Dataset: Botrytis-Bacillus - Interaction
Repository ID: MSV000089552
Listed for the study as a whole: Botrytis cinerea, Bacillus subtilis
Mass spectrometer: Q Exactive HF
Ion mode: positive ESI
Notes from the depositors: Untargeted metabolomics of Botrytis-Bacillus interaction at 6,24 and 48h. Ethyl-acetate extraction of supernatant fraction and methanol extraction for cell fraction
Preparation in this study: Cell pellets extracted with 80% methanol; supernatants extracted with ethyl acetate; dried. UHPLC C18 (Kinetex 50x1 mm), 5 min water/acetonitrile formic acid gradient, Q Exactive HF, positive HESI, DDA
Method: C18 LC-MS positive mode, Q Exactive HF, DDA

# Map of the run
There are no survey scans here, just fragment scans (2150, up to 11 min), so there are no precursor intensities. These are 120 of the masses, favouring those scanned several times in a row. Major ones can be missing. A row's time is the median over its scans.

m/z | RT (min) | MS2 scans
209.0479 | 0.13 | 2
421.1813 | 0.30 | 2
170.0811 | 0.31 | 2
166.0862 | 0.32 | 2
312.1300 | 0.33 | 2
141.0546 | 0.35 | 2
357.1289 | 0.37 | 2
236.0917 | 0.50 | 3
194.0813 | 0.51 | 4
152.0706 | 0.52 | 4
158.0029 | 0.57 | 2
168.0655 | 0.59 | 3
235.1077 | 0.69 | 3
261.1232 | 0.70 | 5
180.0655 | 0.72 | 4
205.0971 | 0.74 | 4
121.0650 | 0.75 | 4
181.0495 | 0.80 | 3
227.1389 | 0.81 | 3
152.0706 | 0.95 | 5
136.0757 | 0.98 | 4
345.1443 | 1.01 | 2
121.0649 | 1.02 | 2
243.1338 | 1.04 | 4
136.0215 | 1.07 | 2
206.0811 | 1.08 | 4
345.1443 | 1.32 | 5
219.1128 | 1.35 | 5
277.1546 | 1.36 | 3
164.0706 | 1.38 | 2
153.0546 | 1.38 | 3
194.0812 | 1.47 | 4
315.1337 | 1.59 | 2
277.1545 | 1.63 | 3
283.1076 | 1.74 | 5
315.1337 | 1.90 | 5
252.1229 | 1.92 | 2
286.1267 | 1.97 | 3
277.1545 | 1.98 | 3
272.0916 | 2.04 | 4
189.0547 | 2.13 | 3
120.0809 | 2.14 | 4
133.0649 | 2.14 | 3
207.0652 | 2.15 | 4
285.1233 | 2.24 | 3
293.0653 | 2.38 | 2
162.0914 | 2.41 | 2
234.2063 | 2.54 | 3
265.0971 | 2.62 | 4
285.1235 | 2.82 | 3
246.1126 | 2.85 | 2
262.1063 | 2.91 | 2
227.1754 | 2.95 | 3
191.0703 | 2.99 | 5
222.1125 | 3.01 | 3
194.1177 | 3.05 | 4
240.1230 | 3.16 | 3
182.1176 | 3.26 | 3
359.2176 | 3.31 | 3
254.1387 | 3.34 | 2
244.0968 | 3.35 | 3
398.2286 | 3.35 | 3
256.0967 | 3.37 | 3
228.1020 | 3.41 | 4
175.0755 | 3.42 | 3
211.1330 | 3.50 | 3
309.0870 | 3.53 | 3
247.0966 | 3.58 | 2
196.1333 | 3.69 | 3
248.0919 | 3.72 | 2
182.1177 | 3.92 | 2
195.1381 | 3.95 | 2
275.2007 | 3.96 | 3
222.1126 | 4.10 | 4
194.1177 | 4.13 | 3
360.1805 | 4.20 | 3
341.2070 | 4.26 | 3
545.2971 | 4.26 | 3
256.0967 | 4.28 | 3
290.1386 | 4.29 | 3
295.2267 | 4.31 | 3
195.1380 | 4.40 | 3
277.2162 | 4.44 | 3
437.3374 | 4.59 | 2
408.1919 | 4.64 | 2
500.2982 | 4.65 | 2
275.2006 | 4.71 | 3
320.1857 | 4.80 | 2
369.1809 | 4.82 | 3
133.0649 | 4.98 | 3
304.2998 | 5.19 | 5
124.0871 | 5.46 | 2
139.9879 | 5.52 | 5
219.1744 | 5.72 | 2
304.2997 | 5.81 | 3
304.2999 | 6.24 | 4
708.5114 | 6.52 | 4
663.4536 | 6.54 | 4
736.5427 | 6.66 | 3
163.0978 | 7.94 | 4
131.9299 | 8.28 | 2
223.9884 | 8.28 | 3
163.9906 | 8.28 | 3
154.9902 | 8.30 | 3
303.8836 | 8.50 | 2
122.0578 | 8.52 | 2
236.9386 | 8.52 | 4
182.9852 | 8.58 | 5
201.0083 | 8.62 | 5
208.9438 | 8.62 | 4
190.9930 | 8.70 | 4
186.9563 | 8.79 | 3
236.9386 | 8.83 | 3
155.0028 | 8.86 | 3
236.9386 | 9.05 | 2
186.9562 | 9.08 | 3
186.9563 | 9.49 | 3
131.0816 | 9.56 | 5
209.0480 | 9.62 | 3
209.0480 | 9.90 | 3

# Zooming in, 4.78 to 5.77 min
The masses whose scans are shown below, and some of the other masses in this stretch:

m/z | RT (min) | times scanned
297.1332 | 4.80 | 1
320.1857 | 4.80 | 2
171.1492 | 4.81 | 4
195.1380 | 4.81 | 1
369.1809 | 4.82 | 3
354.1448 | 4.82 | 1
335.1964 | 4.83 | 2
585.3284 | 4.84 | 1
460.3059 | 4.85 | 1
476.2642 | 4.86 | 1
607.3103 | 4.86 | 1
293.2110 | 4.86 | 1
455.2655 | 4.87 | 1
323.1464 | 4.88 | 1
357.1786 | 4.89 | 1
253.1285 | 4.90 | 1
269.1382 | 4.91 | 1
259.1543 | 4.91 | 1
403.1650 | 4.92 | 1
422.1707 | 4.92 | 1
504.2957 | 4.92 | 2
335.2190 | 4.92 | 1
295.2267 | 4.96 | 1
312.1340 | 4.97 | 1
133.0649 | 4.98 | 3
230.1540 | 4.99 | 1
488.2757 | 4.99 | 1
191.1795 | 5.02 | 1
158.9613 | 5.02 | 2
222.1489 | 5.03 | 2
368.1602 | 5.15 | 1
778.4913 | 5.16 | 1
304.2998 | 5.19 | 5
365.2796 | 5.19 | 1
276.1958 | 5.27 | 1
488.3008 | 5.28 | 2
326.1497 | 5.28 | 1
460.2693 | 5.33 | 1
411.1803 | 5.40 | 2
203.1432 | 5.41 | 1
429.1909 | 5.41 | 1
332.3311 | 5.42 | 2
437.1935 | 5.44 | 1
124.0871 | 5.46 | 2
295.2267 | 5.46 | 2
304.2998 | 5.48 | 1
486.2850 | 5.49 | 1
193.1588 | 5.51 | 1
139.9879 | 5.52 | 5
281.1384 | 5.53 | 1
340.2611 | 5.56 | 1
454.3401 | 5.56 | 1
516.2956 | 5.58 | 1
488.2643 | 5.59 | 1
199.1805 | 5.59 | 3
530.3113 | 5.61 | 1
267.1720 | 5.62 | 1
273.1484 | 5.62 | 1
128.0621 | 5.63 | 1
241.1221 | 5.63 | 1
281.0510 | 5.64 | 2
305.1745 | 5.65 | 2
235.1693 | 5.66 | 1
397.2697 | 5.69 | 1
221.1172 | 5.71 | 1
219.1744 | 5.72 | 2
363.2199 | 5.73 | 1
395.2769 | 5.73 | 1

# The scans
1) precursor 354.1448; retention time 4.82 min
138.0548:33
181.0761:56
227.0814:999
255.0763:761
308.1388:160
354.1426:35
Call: [M+H]+ of C19H19N3O4, probably CC(=O)c1nc(C(=O)NC(C(=O)O)C(C)C)cc2c1[nH]c1ccccc12.
Annotated peaks: 354.1426 = C19H20N3O4+ (precursor); 255.0763 = C14H11N2O3+ (C5H9NO lost); 227.0814 = C13H11N2O2+ (C6H9NO2 lost); 181.0761 = C12H9N2+ (C7H11NO4 lost)
Possible structures for C19H19N3O4 [M+H]+ (probability): CC(=O)c1nc(C(=O)NC(C(=O)O)C(C)C)cc2c1[nH]c1ccccc12: 0.73; other: 0.27

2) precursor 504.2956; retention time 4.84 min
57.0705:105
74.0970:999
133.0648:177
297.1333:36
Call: Candidate ion formulas, none certain: C28H42NO7+ 0.71. Assuming C28H42NO7+: fragment formulas: 133.0648 C9H9O+, 57.0705 C4H9+.

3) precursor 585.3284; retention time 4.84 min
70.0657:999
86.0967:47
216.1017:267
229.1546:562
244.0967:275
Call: Candidate ion formulas, none certain: C31H45N4O7+ 0.15. By mass alone: 70.0657 C4H8N+.

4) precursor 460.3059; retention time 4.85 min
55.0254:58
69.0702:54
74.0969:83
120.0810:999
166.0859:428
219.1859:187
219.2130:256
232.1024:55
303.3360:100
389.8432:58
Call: Likely formula C27H41NO5 ([M+H]+, ion C27H42NO5+).
Annotated peaks: 166.0859 = C9H12NO2+; 120.0810 = C8H10N+; 74.0969 = C4H12N+; 69.0702 = C5H9+

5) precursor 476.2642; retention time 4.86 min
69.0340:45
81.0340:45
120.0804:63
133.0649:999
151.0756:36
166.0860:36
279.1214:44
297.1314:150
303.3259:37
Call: Tentative composition C26H38NO7+.
Annotated peaks: 133.0649 = C9H9O+; 81.0340 = C5H5O+; 69.0340 = C4H5O+

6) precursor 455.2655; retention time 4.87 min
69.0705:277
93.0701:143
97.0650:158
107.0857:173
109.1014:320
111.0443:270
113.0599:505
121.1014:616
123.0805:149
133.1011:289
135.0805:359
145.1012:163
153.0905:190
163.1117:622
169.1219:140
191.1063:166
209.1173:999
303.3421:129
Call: Likely formula C24H38O8 ([M+H]+, ion C24H39O8+).
Annotated peaks: 209.1173 = C12H17O3+; 191.1063 = C12H15O2+; 169.1219 = C10H17O2+; 163.1117 = C11H15O+; 153.0905 = C9H13O2+; 145.1012 = C11H13+; 135.0805 = C9H11O+; 133.1011 = C10H13+; 123.0805 = C8H11O+; 121.1014 = C9H13+; 113.0599 = C6H9O2+; 111.0443 = C6H7O2+; 109.1014 = C8H13+; 107.0857 = C8H11+; 97.0650 = C6H9O+; 93.0701 = C7H9+; 69.0705 = C5H9+
Possible structures (probability): Botcinin b, CCCCCCC(O)C=CC(=O)OC1C(C)OC2(C)C(OC(C)=O)C(C)C(=O)OC2C1C as [M+H]+: 0.11; CCCCCCC(O)C=CC(=O)OC1C(C)C(O)C2(C)OC1(C)C1(C)OC(=O)C(C)C2O1 as [M+H]+: 0.06; 3-O-acetylhomobotcinolide, CCCCCCC(O)C=CC(=O)OC1C(C)OC(=O)C(C)C(OC(C)=O)C(C)(O)C(O)C1C as [M+H-H2O]+: 0.04; other: 0.79

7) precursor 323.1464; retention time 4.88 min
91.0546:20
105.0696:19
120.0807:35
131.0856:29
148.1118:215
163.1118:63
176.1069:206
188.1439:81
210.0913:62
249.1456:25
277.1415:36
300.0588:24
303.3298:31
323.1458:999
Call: Losses from the precursor: CH2O2 to 277.1415, C2H2O3 to 249.1456. By mass alone: 163.1118 C11H15O+, 131.0856 C10H11+, 120.0807 C8H10N+, 105.0696 C8H9+, 91.0546 C7H7+.

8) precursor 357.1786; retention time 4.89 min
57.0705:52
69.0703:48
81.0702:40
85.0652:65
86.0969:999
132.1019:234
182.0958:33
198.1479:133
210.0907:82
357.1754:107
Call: Likely formula C18H26N2O4 ([M+Na]+, ion C18H26N2NaO4+). Likely class: Carboxylic acids and derivatives. This ion alone may not settle the call.
Annotated peaks: 357.1754 = C18H26N2NaO4+ (precursor); 132.1019 = C6H14NO2+; 86.0969 = C5H12N+; 85.0652 = C5H9O+; 81.0702 = C6H9+; 69.0703 = C5H9+; 57.0705 = C4H9+

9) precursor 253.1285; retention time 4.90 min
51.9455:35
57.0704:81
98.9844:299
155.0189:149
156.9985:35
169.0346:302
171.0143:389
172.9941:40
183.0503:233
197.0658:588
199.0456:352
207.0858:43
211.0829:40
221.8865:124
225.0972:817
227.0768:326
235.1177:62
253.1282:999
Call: Losses from the precursor: C2H4 to 225.0972, C4H8 to 197.0658. By mass alone: 57.0704 C4H9+.

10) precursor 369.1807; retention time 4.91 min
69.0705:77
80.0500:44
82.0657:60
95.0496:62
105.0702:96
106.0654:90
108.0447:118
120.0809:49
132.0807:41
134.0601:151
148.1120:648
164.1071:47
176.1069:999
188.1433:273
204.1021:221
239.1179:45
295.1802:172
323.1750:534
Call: Likely formula C21H24N2O4 ([M+H]+, ion C21H25N2O4+). Likely class: Carboxylic acids and derivatives.
Annotated peaks: 295.1802 = C19H23N2O+ (C2H2O3 lost); 239.1179 = C15H15N2O+ (C6H10O3 lost); 204.1021 = C12H14NO2+ (C9H11NO2 lost); 188.1433 = C13H18N+ (C8H7NO4 lost); 176.1069 = C11H14NO+ (C10H11NO3 lost); 164.1071 = C10H14NO+; 148.1120 = C10H14N+; 134.0601 = C8H8NO+; 132.0807 = C9H10N+; 120.0809 = C8H10N+; 108.0447 = C6H6NO+; 106.0654 = C7H8N+; 105.0702 = C8H9+; 95.0496 = C6H7O+; 82.0657 = C5H8N+; 80.0500 = C5H6N+; 69.0705 = C5H9+

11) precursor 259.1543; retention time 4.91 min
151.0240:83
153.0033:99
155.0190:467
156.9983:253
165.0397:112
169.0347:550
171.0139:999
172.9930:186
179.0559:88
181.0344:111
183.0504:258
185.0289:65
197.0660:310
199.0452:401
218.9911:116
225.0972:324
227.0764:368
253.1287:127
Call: Tentative composition C13H23O5+. This ion alone may not settle the call. Much of the strong signal is not assigned to this ion.

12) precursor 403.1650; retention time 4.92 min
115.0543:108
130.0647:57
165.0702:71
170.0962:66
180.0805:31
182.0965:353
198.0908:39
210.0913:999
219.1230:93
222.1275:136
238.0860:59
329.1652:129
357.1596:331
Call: Likely formula C24H22N2O4 ([M+H]+, ion C24H23N2O4+).
Annotated peaks: 357.1596 = C23H21N2O2+ (CH2O2 lost); 329.1652 = C22H21N2O+ (C2H2O3 lost); 238.0860 = C15H12NO2+ (C9H11NO2 lost); 222.1275 = C16H16N+ (C8H7NO4 lost); 210.0913 = C14H12NO+ (C10H11NO3 lost); 182.0965 = C13H12N+; 170.0962 = C12H12N+; 165.0702 = C13H9+; 130.0647 = C9H8N+; 115.0543 = C9H7+

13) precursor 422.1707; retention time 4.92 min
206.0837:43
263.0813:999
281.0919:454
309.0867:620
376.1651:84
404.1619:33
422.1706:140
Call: Likely formula C23H23N3O5 ([M+H]+, ion C23H24N3O5+).
Annotated peaks: 422.1706 = C23H24N3O5+ (precursor); 309.0867 = C17H13N2O4+ (C6H11NO lost); 281.0919 = C16H13N2O3+ (C7H11NO2 lost); 263.0813 = C16H11N2O2+ (C7H13NO3 lost)
Possible structures for C23H23N3O5 [M+H]+ (probability): CC(C)CC(NC(=O)c1cc2c([nH]c3ccccc32)c(-c2ccc(CO)o2)n1)C(=O)O (in silico): 0.11; CCC(C)C(NC(=O)c1cc2c([nH]c3ccccc32)c(-c2ccc(CO)o2)n1)C(=O)O (in silico): 0.08; other: 0.81

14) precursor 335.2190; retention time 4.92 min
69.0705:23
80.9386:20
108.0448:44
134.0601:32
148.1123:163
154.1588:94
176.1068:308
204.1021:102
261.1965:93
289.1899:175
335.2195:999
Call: By mass alone: 148.1123 C10H14N+, 108.0448 C6H6NO+.

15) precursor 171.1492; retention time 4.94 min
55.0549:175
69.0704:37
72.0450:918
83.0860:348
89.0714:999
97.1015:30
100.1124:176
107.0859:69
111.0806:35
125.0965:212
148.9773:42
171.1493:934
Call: Likely formula C9H18N2O ([M+H]+, ion C9H19N2O+).
Annotated peaks: 171.1493 = C9H19N2O+ (precursor); 125.0965 = C8H13O+ (CH6N2 lost); 107.0859 = C8H11+; 100.1124 = C6H14N+ (C3H5NO lost); 89.0714 = C3H9N2O+ (C6H10 lost); 83.0860 = C6H11+ (C3H8N2O lost); 72.0450 = C3H6NO+ (C6H13N lost); 55.0549 = C4H7+ (C5H12N2O lost)
Possible structures for C9H18N2O [M+H]+ (probability): 3-Cyclohexyl-1,1-dimethylurea, CN(C)C(=O)NC1CCCCC1: 0.27; other: 0.73

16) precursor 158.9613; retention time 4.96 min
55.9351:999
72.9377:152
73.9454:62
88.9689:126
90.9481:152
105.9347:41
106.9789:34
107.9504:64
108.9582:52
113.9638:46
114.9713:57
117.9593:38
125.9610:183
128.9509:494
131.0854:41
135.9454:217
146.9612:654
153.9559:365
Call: Reads as salt cluster ion.

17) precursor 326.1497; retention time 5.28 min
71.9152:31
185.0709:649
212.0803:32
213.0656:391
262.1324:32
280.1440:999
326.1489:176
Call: Likely formula C18H19N3O3 ([M+H]+, ion C18H20N3O3+).
Annotated peaks: 326.1489 = C18H20N3O3+ (precursor); 213.0656 = C12H9N2O2+ (C6H11NO lost); 185.0709 = C11H9N2O+ (C7H11NO2 lost)
Possible structures for C18H19N3O3 [M+H]+ (probability): CCC(C)C(NC(=O)c1cc2c(cn1)[nH]c1ccccc12)C(=O)O: 0.05; CC(C)CC(NC(=O)c1nccc2c1[nH]c1ccccc12)C(=O)O (in silico): 0.04; CC(C)CC(NC(=O)c1cc2c(cn1)[nH]c1ccccc12)C(=O)O: 0.03; other: 0.88

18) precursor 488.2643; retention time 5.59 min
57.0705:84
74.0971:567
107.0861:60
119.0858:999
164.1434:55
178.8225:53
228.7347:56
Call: By mass alone: 164.1434 C11H18N+, 119.0858 C9H11+, 107.0861 C8H11+, 57.0705 C4H9+.

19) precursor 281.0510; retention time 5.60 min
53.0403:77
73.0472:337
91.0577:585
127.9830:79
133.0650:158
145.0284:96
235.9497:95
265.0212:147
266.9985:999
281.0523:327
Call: Reads as siloxane background ion.

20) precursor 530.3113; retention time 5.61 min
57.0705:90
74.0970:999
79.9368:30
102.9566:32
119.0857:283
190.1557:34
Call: Candidate ion formulas, none certain: C30H44NO7+ 0.51. Assuming C30H44NO7+: fragment formulas: 119.0857 C9H11+, 74.0970 C4H12N+, 57.0705 C4H9+.

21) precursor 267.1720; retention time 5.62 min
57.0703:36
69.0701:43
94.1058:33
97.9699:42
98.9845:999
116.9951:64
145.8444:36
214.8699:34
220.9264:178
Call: Candidate ion formulas, none certain: C12H28O4P+ 0.59. If right, neutral C12H27O4P, [M+H]+. Assuming C12H28O4P+: peaks explained: 98.9845 H4O4P+, 69.0701 C5H9+.

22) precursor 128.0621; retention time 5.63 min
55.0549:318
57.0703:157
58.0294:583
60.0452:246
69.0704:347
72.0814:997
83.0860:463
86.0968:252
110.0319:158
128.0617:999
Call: Not annotated.

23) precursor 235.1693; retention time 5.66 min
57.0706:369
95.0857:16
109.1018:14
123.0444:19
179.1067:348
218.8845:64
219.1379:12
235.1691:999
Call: [M+H]+ of C15H22O2, probably 3,5-Ditert-butyl-4-hydroxybenzaldehyde, CC(C)(C)c1cc(C=O)cc(C(C)(C)C)c1O.
Annotated peaks: 235.1691 = C15H23O2+ (precursor); 179.1067 = C11H15O2+ (piece *c1cc(C=O)cc(C(C)(C)C)c1O); 123.0444 = C7H7O2+ (C8H16 lost); 95.0857 = C7H11+ (C8H12O2 lost); 57.0706 = C4H9+ (piece *C(C)(C)C)
Possible structures for C15H22O2 [M+H]+ (probability): 3,5-Ditert-butyl-4-hydroxybenzaldehyde, CC(C)(C)c1cc(C=O)cc(C(C)(C)C)c1O: 0.88; 3,5-Di-tert-butylsalicylaldehyde, CC(C)(C)c1cc(C=O)c(O)c(C(C)(C)C)c1: 0.06; other: 0.06

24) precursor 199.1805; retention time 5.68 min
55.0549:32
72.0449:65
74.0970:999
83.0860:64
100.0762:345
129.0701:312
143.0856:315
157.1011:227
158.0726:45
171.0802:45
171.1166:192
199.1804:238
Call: Likely formula C11H22N2O ([M+H]+, ion C11H23N2O+). This scan alone may not settle the call.
Annotated peaks: 199.1804 = C11H23N2O+ (precursor); 100.0762 = C5H10NO+ (C6H13N lost); 83.0860 = C6H11+ (C5H12N2O lost); 74.0970 = C4H12N+ (C7H11NO lost); 72.0449 = C3H6NO+ (C8H17N lost)
Possible structures for C11H22N2O [M+H]+ (probability): 3-cyclohexyl-1,1-diethylurea, CCN(CC)C(=O)NC1CCCCC1: 0.21; other: 0.79

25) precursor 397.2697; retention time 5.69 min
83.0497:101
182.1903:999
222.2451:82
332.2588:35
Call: Tentative composition C21H37N2O5+. This scan alone may not settle the call.
Annotated peaks: 182.1903 = C12H24N+; 83.0497 = C5H7O+

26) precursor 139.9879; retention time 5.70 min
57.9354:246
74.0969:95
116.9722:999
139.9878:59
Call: Reads as inorganic or metal-containing ion. This scan alone may not settle the call.

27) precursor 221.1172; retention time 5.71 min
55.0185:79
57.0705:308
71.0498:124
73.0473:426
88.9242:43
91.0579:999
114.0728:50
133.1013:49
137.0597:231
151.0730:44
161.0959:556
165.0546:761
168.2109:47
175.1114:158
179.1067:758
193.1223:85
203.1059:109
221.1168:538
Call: Likely formula C13H16O3 ([M+H]+, ion C13H17O3+).
Annotated peaks: 221.1168 = C13H17O3+ (precursor); 193.1223 = C12H17O2+ (CO lost); 179.1067 = C11H15O2+ (C2H2O lost); 175.1114 = C12H15O+ (CH2O2 lost); 165.0546 = C9H9O3+ (C4H8 lost); 161.0959 = C11H13O+ (C2H4O2 lost); 137.0597 = C8H9O2+ (C5H8O lost); 133.1013 = C10H13+ (C3H4O3 lost); 71.0498 = C4H7O+ (C9H10O2 lost); 57.0705 = C4H9+ (C9H8O3 lost); 55.0185 = C3H3O+ (C10H14O2 lost)

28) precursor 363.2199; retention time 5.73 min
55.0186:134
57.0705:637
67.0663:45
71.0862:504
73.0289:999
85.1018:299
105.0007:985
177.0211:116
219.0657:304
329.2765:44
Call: Tentative composition C18H35O5S+.
Annotated peaks: 177.0211 = C6H9O4S+ (C12H26O lost); 105.0007 = C3H5O2S+; 85.1018 = C6H13+; 73.0289 = C3H5O2+; 71.0862 = C5H11+; 57.0705 = C4H9+; 55.0186 = C3H3O+
Possible structures for C18H34O5S [M+H]+ (probability): CCCCCCCCCCCCOC(=O)CCS(=O)CCC(=O)O (in silico): 0.17; other: 0.83

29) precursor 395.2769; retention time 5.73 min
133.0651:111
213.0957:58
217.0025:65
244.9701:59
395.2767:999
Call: Tentative composition C21H40NaO5+. This ion alone may not settle the call.

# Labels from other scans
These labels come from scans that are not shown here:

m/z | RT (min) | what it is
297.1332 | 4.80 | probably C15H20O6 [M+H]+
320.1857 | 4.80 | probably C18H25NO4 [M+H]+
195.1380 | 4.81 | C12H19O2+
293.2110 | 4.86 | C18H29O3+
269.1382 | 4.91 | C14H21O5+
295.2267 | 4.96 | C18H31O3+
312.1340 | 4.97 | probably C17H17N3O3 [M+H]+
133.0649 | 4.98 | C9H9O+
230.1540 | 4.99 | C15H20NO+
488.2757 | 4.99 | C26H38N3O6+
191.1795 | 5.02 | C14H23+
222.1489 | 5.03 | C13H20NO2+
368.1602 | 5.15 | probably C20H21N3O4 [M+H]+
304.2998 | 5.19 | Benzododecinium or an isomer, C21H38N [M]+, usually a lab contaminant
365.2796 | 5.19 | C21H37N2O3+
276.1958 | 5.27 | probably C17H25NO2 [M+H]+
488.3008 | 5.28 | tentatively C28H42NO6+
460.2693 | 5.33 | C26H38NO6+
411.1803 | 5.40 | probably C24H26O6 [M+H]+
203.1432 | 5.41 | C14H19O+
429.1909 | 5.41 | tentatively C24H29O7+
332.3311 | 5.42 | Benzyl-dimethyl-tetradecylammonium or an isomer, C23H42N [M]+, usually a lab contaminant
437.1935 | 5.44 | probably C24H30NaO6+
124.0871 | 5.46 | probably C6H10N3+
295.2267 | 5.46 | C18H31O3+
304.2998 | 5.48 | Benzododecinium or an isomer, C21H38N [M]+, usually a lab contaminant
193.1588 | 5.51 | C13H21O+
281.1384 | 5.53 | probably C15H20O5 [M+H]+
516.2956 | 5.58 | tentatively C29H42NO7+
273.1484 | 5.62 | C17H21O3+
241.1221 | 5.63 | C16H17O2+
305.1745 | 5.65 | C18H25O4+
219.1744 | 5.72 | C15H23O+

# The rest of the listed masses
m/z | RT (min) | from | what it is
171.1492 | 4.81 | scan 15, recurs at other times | probably C9H18N2O [M+H]+ (perhaps background, or a peak's tail)
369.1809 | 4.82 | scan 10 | probably C21H24N2O4 [M+H]+
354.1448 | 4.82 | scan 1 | likely CC(=O)c1nc(C(=O)NC(C(=O)O)C(C)C)cc2c1[nH]c1ccccc12, C19H19N3O4 [M+H]+
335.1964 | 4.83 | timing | probably [M+H]+ of the molecule that gives 357.1786 (C18H26N2O4)
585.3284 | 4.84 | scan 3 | unassigned
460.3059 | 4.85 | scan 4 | probably C27H41NO5 [M+H]+
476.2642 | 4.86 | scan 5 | tentatively C26H38NO7+
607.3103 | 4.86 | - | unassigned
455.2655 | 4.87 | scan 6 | probably C24H38O8 [M+H]+
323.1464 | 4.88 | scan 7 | unassigned
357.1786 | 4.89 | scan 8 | probably C18H26N2O4 [M+Na]+
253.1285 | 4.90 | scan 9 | unassigned
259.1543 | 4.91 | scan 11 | tentatively C13H23O5+ (the spectrum may be mixed)
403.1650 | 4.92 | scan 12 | probably C24H22N2O4 [M+H]+
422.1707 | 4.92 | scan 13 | probably C23H23N3O5 [M+H]+
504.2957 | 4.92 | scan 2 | unassigned
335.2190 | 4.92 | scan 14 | unassigned
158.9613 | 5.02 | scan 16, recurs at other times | probably a salt cluster ion (perhaps background, or a peak's tail)
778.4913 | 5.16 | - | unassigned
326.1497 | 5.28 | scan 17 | probably C18H19N3O3 [M+H]+
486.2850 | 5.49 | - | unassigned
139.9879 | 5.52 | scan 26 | probably an inorganic or metal-containing ion
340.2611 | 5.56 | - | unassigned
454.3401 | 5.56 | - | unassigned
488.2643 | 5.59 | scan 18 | unassigned
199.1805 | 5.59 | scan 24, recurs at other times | probably C11H22N2O [M+H]+ (perhaps background, or a peak's tail)
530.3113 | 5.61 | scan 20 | unassigned
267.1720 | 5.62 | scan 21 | unassigned
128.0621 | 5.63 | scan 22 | unassigned
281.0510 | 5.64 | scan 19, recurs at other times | probably a siloxane background ion (perhaps background, or a peak's tail)
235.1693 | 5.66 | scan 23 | likely 3,5-Ditert-butyl-4-hydroxybenzaldehyde, C15H22O2 [M+H]+, usually a lab contaminant
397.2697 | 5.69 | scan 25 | tentatively C21H37N2O5+
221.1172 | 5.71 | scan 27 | probably C13H16O3 [M+H]+
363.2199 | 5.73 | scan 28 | tentatively C18H35O5S+
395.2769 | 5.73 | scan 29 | tentatively C21H40NaO5+

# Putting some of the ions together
- At 4.89 min, 2 masses probably come from one molecule, C18H26N2O4: 357.1786 [M+Na]+ and 335.1964 [M+H]+.